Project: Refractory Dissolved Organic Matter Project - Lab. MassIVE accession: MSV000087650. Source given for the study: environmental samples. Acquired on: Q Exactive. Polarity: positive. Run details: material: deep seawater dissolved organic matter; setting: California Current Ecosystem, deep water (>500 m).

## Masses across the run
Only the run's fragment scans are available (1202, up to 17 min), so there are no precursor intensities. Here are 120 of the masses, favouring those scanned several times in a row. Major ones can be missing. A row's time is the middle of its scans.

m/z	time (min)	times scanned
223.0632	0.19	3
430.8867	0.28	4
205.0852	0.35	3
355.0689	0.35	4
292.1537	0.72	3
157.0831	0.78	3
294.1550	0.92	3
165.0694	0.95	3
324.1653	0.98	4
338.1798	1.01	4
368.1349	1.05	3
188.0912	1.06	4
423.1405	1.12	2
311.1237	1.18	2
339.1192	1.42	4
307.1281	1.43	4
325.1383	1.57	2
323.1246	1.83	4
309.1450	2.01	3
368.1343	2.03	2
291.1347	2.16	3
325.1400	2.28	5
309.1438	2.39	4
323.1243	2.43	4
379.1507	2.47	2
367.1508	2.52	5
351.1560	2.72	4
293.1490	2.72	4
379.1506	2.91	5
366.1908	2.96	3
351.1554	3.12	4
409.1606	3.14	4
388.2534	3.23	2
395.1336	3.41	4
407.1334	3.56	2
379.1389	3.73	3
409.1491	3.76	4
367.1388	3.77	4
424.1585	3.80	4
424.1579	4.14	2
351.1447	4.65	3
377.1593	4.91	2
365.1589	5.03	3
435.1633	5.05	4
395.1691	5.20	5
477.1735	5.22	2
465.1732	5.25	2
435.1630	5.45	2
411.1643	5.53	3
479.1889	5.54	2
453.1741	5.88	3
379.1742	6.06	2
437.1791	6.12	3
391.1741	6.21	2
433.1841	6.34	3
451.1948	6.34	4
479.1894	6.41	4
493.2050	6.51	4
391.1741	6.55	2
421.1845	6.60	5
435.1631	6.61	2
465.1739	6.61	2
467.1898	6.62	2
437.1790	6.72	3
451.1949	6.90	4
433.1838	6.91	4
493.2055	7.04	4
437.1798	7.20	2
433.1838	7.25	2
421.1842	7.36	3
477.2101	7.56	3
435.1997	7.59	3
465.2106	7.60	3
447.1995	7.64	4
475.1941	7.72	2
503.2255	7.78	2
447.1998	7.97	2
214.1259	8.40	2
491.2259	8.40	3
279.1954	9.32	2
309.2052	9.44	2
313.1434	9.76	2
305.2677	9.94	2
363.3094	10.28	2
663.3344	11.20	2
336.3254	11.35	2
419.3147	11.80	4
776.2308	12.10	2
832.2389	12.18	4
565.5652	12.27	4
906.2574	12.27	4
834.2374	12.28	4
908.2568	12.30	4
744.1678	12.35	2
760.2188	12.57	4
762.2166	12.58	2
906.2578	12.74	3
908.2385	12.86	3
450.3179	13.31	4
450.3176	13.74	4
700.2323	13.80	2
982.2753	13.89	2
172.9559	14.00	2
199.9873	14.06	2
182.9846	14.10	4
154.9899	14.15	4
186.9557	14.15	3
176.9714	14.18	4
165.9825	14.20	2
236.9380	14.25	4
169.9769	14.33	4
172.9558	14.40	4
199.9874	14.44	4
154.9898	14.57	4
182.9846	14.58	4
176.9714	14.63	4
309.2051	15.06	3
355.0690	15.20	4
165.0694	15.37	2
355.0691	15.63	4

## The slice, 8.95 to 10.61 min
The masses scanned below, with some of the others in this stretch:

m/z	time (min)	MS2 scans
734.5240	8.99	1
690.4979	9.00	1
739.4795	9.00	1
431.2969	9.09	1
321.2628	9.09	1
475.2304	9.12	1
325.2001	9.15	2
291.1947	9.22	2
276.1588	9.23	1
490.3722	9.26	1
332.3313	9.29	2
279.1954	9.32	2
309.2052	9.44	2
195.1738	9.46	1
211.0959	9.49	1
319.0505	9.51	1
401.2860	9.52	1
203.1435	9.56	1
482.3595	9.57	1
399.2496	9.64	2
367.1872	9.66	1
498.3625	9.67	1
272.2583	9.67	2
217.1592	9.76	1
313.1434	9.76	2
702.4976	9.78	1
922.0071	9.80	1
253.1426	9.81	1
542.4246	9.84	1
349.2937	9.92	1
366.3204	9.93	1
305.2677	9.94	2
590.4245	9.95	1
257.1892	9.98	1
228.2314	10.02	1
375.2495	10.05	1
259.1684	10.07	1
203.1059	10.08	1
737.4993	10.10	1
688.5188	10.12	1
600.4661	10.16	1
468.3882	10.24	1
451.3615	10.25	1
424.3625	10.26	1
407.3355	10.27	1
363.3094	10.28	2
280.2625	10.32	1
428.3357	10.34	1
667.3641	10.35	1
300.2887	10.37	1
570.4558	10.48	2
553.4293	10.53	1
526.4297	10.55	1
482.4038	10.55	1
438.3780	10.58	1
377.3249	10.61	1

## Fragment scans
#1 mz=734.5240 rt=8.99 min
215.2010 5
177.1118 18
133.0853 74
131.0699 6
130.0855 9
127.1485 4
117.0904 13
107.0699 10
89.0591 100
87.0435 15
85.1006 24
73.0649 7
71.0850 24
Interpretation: [M+NH4]+ of C35H72O14; a weak lead is CCCCCCCCCOCCOCCOCCOCCOCCOCCOCCOCCOCCOCCOCCOCCOCCO or something close to it. Estimated probability 0.52. Class: Organooxygen compounds.
Peaks: 177.1118 C8H17O4+; 133.0853 C6H13O3+; 131.0699 C6H11O3+; 117.0904 C6H13O2+; 107.0699 C4H11O3+; 89.0591 C4H9O2+; 87.0435 C4H7O2+; 85.1006 C6H13+; 73.0649 C4H9O+; 71.0850 C5H11+
Candidates for C35H72O14 [M+NH4]+, with the chance of each: CCCCCCCCCOCCOCCOCCOCCOCCOCCOCCOCCOCCOCCOCCOCCOCCO (0.40); not listed (0.60)

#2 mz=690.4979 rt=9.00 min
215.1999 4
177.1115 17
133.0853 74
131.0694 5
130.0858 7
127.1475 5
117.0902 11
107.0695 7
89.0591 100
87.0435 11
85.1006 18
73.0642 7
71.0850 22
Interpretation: [M+NH4]+ of C33H68O13; best candidate, uncertain: CCCCCCCCCOCCOCCOCCOCCOCCOCCOCCOCCOCCOCCOCCOCCO. Estimated probability 0.53. Class: Organooxygen compounds.
Peaks: 215.1999 C13H27O2+; 177.1115 C8H17O4+; 133.0853 C6H13O3+; 131.0694 C6H11O3+; 127.1475 C9H19+; 117.0902 C6H13O2+; 107.0695 C4H11O3+; 89.0591 C4H9O2+; 87.0435 C4H7O2+; 85.1006 C6H13+; 73.0642 C4H9O+; 71.0850 C5H11+
Candidates for C33H68O13 [M+NH4]+, with the chance of each: CCCCCCCCCOCCOCCOCCOCCOCCOCCOCCOCCOCCOCCOCCOCCO (0.53); not listed (0.47)

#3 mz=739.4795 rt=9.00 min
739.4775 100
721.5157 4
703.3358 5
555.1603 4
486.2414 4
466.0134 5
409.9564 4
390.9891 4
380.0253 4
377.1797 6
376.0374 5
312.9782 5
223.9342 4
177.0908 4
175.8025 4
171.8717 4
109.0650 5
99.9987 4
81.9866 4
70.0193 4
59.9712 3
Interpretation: Appears at about the same time as scan 1, and the two masses fit one molecule, C35H72O14, as [M+NH4]+ there and [M+Na]+ here. So this ion is probably C35H72NaO14+.

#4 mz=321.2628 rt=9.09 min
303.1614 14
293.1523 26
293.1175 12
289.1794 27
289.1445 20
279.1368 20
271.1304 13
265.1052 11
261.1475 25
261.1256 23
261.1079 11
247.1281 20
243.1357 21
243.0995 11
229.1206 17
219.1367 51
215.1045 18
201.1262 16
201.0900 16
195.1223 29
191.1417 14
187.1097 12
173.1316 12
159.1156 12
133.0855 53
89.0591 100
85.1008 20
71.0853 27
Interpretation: The ion is C17H37O5+. This scan alone may not settle the call.

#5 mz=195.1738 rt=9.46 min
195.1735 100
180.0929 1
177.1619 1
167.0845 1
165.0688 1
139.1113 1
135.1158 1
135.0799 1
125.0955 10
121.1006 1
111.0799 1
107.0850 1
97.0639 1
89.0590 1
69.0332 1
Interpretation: The ion is C13H23O+. Estimated probability 1.00. Class: Organooxygen compounds.
Peaks: 195.1735 C13H23O+ precursor; 139.1113 C9H15O+ (C4H8 lost); 135.1158 C10H15+ (C3H8O lost); 125.0955 C8H13O+ (C5H10 lost); 121.1006 C9H13+ (C4H10O lost); 111.0799 C7H11O+ (C6H12 lost); 107.0850 C8H11+ (C5H12O lost); 97.0639 C6H9O+ (C7H14 lost); 69.0332 C4H5O+ (C9H18 lost)

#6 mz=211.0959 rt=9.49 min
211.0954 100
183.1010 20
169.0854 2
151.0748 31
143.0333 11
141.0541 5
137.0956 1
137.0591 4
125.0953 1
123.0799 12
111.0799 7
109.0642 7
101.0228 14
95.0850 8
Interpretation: The ion is C11H15O4+. Estimated probability 1.00.
Peaks: 211.0954 C11H15O4+ precursor; 183.1010 C10H15O3+ (CO lost); 169.0854 C9H13O3+ (C2H2O lost); 151.0748 C9H11O2+ (C2H4O2 lost); 143.0333 C6H7O4+ (C5H8 lost); 141.0541 C7H9O3+ (C4H6O lost); 137.0956 C9H13O+ (C2H2O3 lost); 137.0591 C8H9O2+ (C3H6O2 lost); 125.0953 C8H13O+ (C3H2O3 lost); 123.0799 C8H11O+ (C3H4O3 lost); 111.0799 C7H11O+ (C4H4O3 lost); 109.0642 C7H9O+ (C4H6O3 lost); 101.0228 C4H5O3+ (C7H10O lost); 95.0850 C7H11+ (C4H4O4 lost)

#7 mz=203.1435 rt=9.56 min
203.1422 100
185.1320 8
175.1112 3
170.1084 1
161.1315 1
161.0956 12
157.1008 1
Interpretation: Mass differences fit H2O to 185.1320, C2H4 to 175.1112, C3H6 to 161.0956. Fragments with one fitting formula: 161.1315 C12H17+, 157.1008 C12H13+.

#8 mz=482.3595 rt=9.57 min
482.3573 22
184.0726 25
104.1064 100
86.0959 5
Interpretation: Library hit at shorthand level: LPC O-16:0 | C24H52NO6P | [M+H]+. Belongs to ether lysophosphatidylcholine.
Peaks: 482.3573 C24H53NO6P+ precursor; 184.0726 C5H15NO4P+; 104.1064 C5H14NO+; 86.0959 C5H12N+

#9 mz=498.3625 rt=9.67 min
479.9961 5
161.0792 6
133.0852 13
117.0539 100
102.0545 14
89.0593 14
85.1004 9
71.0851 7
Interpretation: Likely formula C24H48O9 ([M+NH4]+, ion C24H52NO9+). Estimated probability 0.95. Class: Carboxylic acids and derivatives.
Peaks: 161.0792 C7H13O4+; 133.0852 C6H13O3+; 117.0539 C5H9O3+; 89.0593 C4H9O2+; 85.1004 C6H13+; 71.0851 C5H11+
Candidates for C24H48O9 [M+NH4]+, with the chance of each: CCCCCCCCCOCCOCCOCCOCCOCCOCCOCC(=O)OC (in silico) (0.22); not listed (0.78)

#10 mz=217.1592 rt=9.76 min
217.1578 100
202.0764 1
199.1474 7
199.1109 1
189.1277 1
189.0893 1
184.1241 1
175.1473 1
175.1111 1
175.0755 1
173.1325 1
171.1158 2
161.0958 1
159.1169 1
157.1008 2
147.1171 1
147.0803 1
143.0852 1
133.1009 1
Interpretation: Mass differences fit H2O to 199.1474, C2H2O to 175.1473, C3H6 to 175.1111, C4H8 to 161.0958. Fragments with one fitting formula: 171.1158 C13H15+, 157.1008 C12H13+, 143.0852 C11H11+, 133.1009 C10H13+.

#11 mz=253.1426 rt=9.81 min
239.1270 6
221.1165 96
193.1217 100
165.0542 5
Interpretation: Likely formula C14H20O4 ([M+H]+, ion C14H21O4+). Estimated probability 0.97.
Peaks: 239.1270 C13H19O4+ (CH2 lost); 221.1165 C13H17O3+ (CH4O lost); 193.1217 C12H17O2+ (C2H4O2 lost); 165.0542 C9H9O3+ (C5H12O lost)
Candidates for C14H20O4 [M+H]+, with the chance of each: COC(=O)CCC(=O)C1=C(C)C(=O)CCC1(C)C (in silico) (0.09); COC(=O)C1(C)CC2C(=O)CC1(C)C(=O)C2(C)C (0.07); not listed (0.84)

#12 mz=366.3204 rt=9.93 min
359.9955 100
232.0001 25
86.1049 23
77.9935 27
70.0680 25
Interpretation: The ion is C19H44NO5+. This scan alone may not settle the call.

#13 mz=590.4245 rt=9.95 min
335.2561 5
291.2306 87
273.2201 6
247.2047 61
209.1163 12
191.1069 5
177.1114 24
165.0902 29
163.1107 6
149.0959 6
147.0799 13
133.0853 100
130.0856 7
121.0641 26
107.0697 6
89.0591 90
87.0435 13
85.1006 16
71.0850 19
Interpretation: The ion is C31H60NO9+. Estimated probability 1.00. Class: Phenol ethers.
Peaks: 291.2306 C19H31O2+; 273.2201 C19H29O+; 247.2047 C17H27O+; 209.1163 C12H17O3+; 165.0902 C10H13O2+; 163.1107 C11H15O+; 149.0959 C10H13O+; 147.0799 C10H11O+; 121.0641 C8H9O+; 107.0697 C4H11O3+; 87.0435 C4H7O2+; 85.1006 C6H13+; 71.0850 C5H11+

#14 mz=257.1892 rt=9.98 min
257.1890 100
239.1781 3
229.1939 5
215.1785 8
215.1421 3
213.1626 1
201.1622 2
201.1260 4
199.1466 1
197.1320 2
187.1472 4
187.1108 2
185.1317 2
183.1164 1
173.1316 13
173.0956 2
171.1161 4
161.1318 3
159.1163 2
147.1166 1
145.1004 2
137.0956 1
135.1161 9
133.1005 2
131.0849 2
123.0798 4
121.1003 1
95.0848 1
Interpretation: The ion is C18H25O+. Estimated probability 1.00.
Peaks: 257.1890 C18H25O+ precursor; 239.1781 C18H23+ (H2O lost); 229.1939 C17H25+ (CO lost); 215.1785 C16H23+ (C2H2O lost); 215.1421 C15H19O+ (C3H6 lost); 213.1626 C16H21+ (C2H4O lost); 201.1622 C15H21+ (C3H4O lost); 201.1260 C14H17O+ (C4H8 lost); 199.1466 C15H19+ (C3H6O lost); 197.1320 C15H17+ (C3H8O lost); 187.1472 C14H19+ (C4H6O lost); 187.1108 C13H15O+ (C5H10 lost); 185.1317 C14H17+ (C4H8O lost); 183.1164 C14H15+ (C4H10O lost); 173.1316 C13H17+ (C5H8O lost); 173.0956 C12H13O+ (C6H12 lost); 171.1161 C13H15+ (C5H10O lost); 161.1318 C12H17+ (C6H8O lost); 159.1163 C12H15+ (C6H10O lost); 147.1166 C11H15+ (C7H10O lost); 145.1004 C11H13+ (C7H12O lost); 137.0956 C9H13O+ (C9H12 lost); 135.1161 C10H15+ (C8H10O lost); 133.1005 C10H13+ (C8H12O lost); 131.0849 C10H11+ (C8H14O lost); 123.0798 C8H11O+ (C10H14 lost); 121.1003 C9H13+ (C9H12O lost); 95.0848 C7H11+ (C11H14O lost)

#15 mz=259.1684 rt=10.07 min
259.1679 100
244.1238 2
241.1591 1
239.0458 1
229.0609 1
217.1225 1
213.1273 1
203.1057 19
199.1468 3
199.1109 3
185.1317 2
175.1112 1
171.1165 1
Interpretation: The ion is C17H23O2+. Estimated probability 1.00.
Peaks: 259.1679 C17H23O2+ precursor; 213.1273 C15H17O+ (C2H6O lost); 203.1057 C13H15O2+ (C4H8 lost); 199.1468 C15H19+ (C2H4O2 lost); 199.1109 C14H15O+ (C3H8O lost); 185.1317 C14H17+ (C3H6O2 lost); 175.1112 C12H15O+ (C5H8O lost); 171.1165 C13H15+ (C4H8O2 lost)

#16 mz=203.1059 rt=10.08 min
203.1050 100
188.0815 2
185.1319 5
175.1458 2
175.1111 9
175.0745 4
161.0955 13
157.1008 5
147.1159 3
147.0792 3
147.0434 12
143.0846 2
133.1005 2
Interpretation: The ion is C13H15O2+. Estimated probability 0.99.
Peaks: 203.1050 C13H15O2+ precursor; 188.0815 C12H12O2+•; 175.1111 C12H15O+ (CO lost); 175.0745 C11H11O2+ (C2H4 lost); 161.0955 C11H13O+ (C2H2O lost); 157.1008 C12H13+ (CH2O2 lost); 147.1159 C11H15+ (C2O2 lost); 147.0792 C10H11O+ (C3H4O lost); 147.0434 C9H7O2+ (C4H8 lost); 143.0846 C11H11+ (C2H4O2 lost); 133.1005 C10H13+ (C3H2O2 lost)

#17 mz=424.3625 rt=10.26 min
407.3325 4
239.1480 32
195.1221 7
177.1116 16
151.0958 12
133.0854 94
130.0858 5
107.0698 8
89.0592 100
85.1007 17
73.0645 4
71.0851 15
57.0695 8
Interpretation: Laureth-5, CCCCCCCCCCCCOCCOCCOCCOCCOCCO or a close isomer (C22H46O6, [M+NH4]+). Estimated probability 0.93. Class: Organooxygen compounds.
Peaks: 239.1480 C10H23O6+ (C12H27N lost); 195.1221 C8H19O5+; 151.0958 C6H15O4+; 107.0698 C4H11O3+; 85.1007 C6H13+; 73.0645 C4H9O+; 71.0851 C5H11+; 57.0695 C4H9+
Candidates for C22H46O6 [M+NH4]+, with the chance of each: Laureth-5, CCCCCCCCCCCCOCCOCCOCCOCCOCCO (0.40); not listed (0.60)

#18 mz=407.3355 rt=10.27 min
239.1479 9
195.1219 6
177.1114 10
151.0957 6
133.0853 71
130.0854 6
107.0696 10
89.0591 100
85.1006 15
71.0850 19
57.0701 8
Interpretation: Elutes with scan 17, and the two masses fit one molecule, C22H46O6, as [M+NH4]+ there and [M+H]+ here. [M+H]+, C22H46O6, CCCCCCCCCCCCOCCOCCOCCOCCOCCO, Laureth-5 [level 2] Branching and double-bond position are not determined by this spectrum. Class: Organic oxygen compounds / Organooxygen compounds.
Peaks: 239.1479 C10H23O6+ (C12H24 lost); 195.1219 C8H19O5+; 151.0957 C6H15O4+; 85.1006 C6H13+; 71.0850 C5H11+; 57.0701 C4H9+

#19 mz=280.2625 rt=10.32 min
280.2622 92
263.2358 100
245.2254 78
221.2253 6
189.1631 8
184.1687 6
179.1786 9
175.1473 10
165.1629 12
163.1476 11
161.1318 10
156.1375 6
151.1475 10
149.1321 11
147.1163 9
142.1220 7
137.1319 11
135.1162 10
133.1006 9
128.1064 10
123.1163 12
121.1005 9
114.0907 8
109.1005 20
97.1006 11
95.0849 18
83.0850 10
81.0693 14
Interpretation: The ion is C18H34NO+. Estimated probability 1.00.
Peaks: 280.2622 C18H34NO+ precursor; 263.2358 C18H31O+ (NH3 lost); 245.2254 C18H29+ (H2O + NH3 lost); 221.2253 C16H29+ (C2H5NO lost); 184.1687 C11H22NO+ (C7H12 lost); 179.1786 C13H23+ (C5H11NO lost); 165.1629 C12H21+ (C6H13NO lost); 163.1476 C12H19+ (C6H15NO lost); 156.1375 C9H18NO+ (C9H16 lost); 151.1475 C11H19+ (C7H15NO lost); 149.1321 C11H17+ (C7H17NO lost); 147.1163 C11H15+; 142.1220 C8H16NO+ (C10H18 lost); 137.1319 C10H17+ (C8H17NO lost); 135.1162 C10H15+ (C8H19NO lost); 133.1006 C10H13+; 128.1064 C7H14NO+ (C11H20 lost); 123.1163 C9H15+ (C9H19NO lost); 121.1005 C9H13+ (C9H21NO lost); 114.0907 C6H12NO+ (C12H22 lost); 109.1005 C8H13+ (C10H21NO lost); 97.1006 C7H13+ (C11H21NO lost); 95.0849 C7H11+ (C11H23NO lost); 83.0850 C6H11+ (C12H23NO lost); 81.0693 C6H9+ (C12H25NO lost)

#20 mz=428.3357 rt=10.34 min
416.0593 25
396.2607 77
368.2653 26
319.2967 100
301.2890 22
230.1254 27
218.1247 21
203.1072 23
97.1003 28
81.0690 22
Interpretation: Best ion formula, uncertain: C24H46NO5+. This scan alone may not settle the call.

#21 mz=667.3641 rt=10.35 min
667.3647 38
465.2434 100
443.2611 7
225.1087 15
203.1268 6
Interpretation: Likely formula C33H56O12 ([M+Na]+, ion C33H56NaO12+). Estimated probability 0.99.
Peaks: 667.3647 C33H56NaO12+ precursor; 465.2434 C23H38NaO8+; 443.2611 C23H39O8+; 225.1087 C10H18NaO4+; 203.1268 C10H19O4+
Candidates for C33H56O12 [M+Na]+, with the chance of each: COC(=O)CCCCCCCC(=O)OCC(COC(=O)CCCCCCCC(=O)OC)OC(=O)CCCCCCCC(=O)OC (in silico) (0.20); not listed (0.80)

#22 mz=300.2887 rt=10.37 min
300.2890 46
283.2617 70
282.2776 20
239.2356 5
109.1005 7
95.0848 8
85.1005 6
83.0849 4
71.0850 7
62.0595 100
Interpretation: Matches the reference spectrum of Palmitoylethanolamide. Formula C18H37NO2, ion [M+H]+, structure C(CCCCC)CCCCCCCCCC(=O)NCCO. Chain isomers are possible. Belongs to Organic acids and derivatives > Carboximidic acids and derivatives.
Peaks: 300.2890 C18H38NO2+ precursor; 283.2617 C18H35O2+ (NH3 lost); 282.2776 C18H36NO+ (H2O lost); 109.1005 C8H13+; 95.0848 C7H11+; 85.1005 C6H13+; 83.0849 C6H11+; 71.0850 C5H11+; 62.0595 C2H8NO+

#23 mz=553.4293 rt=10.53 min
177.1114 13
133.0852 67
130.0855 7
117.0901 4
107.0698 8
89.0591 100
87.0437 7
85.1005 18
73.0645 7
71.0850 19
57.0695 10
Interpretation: The ion is C29H61O9+. Estimated probability 0.99. Class: Organooxygen compounds.
Peaks: 177.1114 C8H17O4+; 133.0852 C6H13O3+; 117.0901 C6H13O2+; 107.0698 C4H11O3+; 89.0591 C4H9O2+; 87.0437 C4H7O2+; 85.1005 C6H13+; 73.0645 C4H9O+; 71.0850 C5H11+; 57.0695 C4H9+

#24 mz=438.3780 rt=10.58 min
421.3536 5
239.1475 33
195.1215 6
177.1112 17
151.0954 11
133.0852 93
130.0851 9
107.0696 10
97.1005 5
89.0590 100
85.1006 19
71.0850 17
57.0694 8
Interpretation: Likely formula C23H48O6 ([M+NH4]+, ion C23H52NO6+). Estimated probability 0.97. Class: Organooxygen compounds.
Peaks: 239.1475 C10H23O6+ (C13H29N lost); 195.1215 C8H19O5+; 151.0954 C6H15O4+; 107.0696 C4H11O3+; 97.1005 C7H13+; 85.1006 C6H13+; 71.0850 C5H11+; 57.0694 C4H9+

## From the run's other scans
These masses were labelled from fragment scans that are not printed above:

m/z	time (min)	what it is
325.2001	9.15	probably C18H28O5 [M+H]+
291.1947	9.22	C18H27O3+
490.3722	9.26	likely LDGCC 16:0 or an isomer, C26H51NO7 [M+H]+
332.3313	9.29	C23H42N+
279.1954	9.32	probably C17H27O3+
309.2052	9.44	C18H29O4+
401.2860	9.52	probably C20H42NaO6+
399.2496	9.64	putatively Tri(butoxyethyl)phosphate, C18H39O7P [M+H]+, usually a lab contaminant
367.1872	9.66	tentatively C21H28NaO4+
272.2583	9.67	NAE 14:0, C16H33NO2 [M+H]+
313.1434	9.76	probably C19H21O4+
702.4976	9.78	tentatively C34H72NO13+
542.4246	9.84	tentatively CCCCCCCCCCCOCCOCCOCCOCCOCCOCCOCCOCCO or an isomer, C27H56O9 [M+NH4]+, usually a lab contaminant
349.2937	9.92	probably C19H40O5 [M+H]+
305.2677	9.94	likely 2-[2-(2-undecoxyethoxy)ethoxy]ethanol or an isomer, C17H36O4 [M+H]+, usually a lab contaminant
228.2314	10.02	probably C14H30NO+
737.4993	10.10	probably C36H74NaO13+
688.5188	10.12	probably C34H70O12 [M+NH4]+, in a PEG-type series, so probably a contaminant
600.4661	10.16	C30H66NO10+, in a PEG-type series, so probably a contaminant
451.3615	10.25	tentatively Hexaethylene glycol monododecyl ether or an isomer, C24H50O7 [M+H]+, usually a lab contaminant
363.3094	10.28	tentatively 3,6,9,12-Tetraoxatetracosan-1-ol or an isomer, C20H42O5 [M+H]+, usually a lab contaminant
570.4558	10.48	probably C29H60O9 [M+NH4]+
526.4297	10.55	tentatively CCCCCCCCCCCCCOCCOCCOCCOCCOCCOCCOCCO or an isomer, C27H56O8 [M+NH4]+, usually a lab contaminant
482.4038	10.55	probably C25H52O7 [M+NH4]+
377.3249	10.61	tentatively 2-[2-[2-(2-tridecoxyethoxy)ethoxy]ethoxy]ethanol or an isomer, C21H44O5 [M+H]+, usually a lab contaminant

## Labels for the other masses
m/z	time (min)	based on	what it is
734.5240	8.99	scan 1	tentatively CCCCCCCCCOCCOCCOCCOCCOCCOCCOCCOCCOCCOCCOCCOCCOCCO or an isomer, C35H72O14 [M+NH4]+, usually a lab contaminant
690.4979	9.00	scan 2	tentatively CCCCCCCCCOCCOCCOCCOCCOCCOCCOCCOCCOCCOCCOCCOCCO, C33H68O13 [M+NH4]+, usually a lab contaminant
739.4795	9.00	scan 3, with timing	probably [M+Na]+ of the molecule that gives 734.5240 (C35H72O14), usually a lab contaminant
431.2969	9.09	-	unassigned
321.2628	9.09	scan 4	probably C17H37O5+
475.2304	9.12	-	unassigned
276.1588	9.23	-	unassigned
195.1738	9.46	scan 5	C13H23O+
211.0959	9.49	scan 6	C11H15O4+
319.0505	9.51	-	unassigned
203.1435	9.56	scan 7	unassigned
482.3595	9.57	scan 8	putatively LPC O-16:0, C24H52NO6P [M+H]+
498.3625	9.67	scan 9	probably C24H48O9 [M+NH4]+
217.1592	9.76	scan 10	unassigned
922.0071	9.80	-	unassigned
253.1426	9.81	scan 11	probably C14H20O4 [M+H]+
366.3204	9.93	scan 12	probably C19H44NO5+
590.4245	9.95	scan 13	C31H60NO9+
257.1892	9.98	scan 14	C18H25O+
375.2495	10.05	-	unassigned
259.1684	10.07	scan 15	C17H23O2+
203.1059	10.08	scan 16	C13H15O2+
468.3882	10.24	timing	probably [M+NH4]+ of the molecule that gives 451.3615 (tentatively Hexaethylene glycol monododecyl ether or an isomer), usually a lab contaminant
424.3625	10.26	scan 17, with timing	probably [M+NH4]+ of the molecule that gives 407.3355 (putatively Laureth-5 or an isomer), usually a lab contaminant
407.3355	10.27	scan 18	putatively Laureth-5 or an isomer, C22H46O6 [M+H]+, usually a lab contaminant
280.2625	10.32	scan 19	C18H34NO+
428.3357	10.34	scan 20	tentatively C24H46NO5+
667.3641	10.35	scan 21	probably C33H56O12 [M+Na]+
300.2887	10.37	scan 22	putatively Palmitoylethanolamide or an isomer, C18H37NO2 [M+H]+
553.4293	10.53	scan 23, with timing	probably [M+H]+ of the molecule that gives 570.4558 (C29H60O9)
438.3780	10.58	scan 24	probably C23H48O6 [M+NH4]+

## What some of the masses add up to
- At 8.99 min, 2 masses probably come from one molecule, tentatively CCCCCCCCCOCCOCCOCCOCCOCCOCCOCCOCCOCCOCCOCCOCCOCCO or an isomer (C35H72O14), usually a lab contaminant: 734.5240 [M+NH4]+ and 739.4795 [M+Na]+.
- At 10.25 min, 2 masses probably come from one molecule, tentatively Hexaethylene glycol monododecyl ether or an isomer (C24H50O7), usually a lab contaminant: 451.3615 [M+H]+ and 468.3882 [M+NH4]+.
- At 10.27 min, 2 masses probably come from one molecule, putatively Laureth-5 or an isomer (C22H46O6), usually a lab contaminant: 407.3355 [M+H]+ and 424.3625 [M+NH4]+.
- At 10.48 min, 2 masses probably come from one molecule, C29H60O9: 570.4558 [M+NH4]+ and 553.4293 [M+H]+.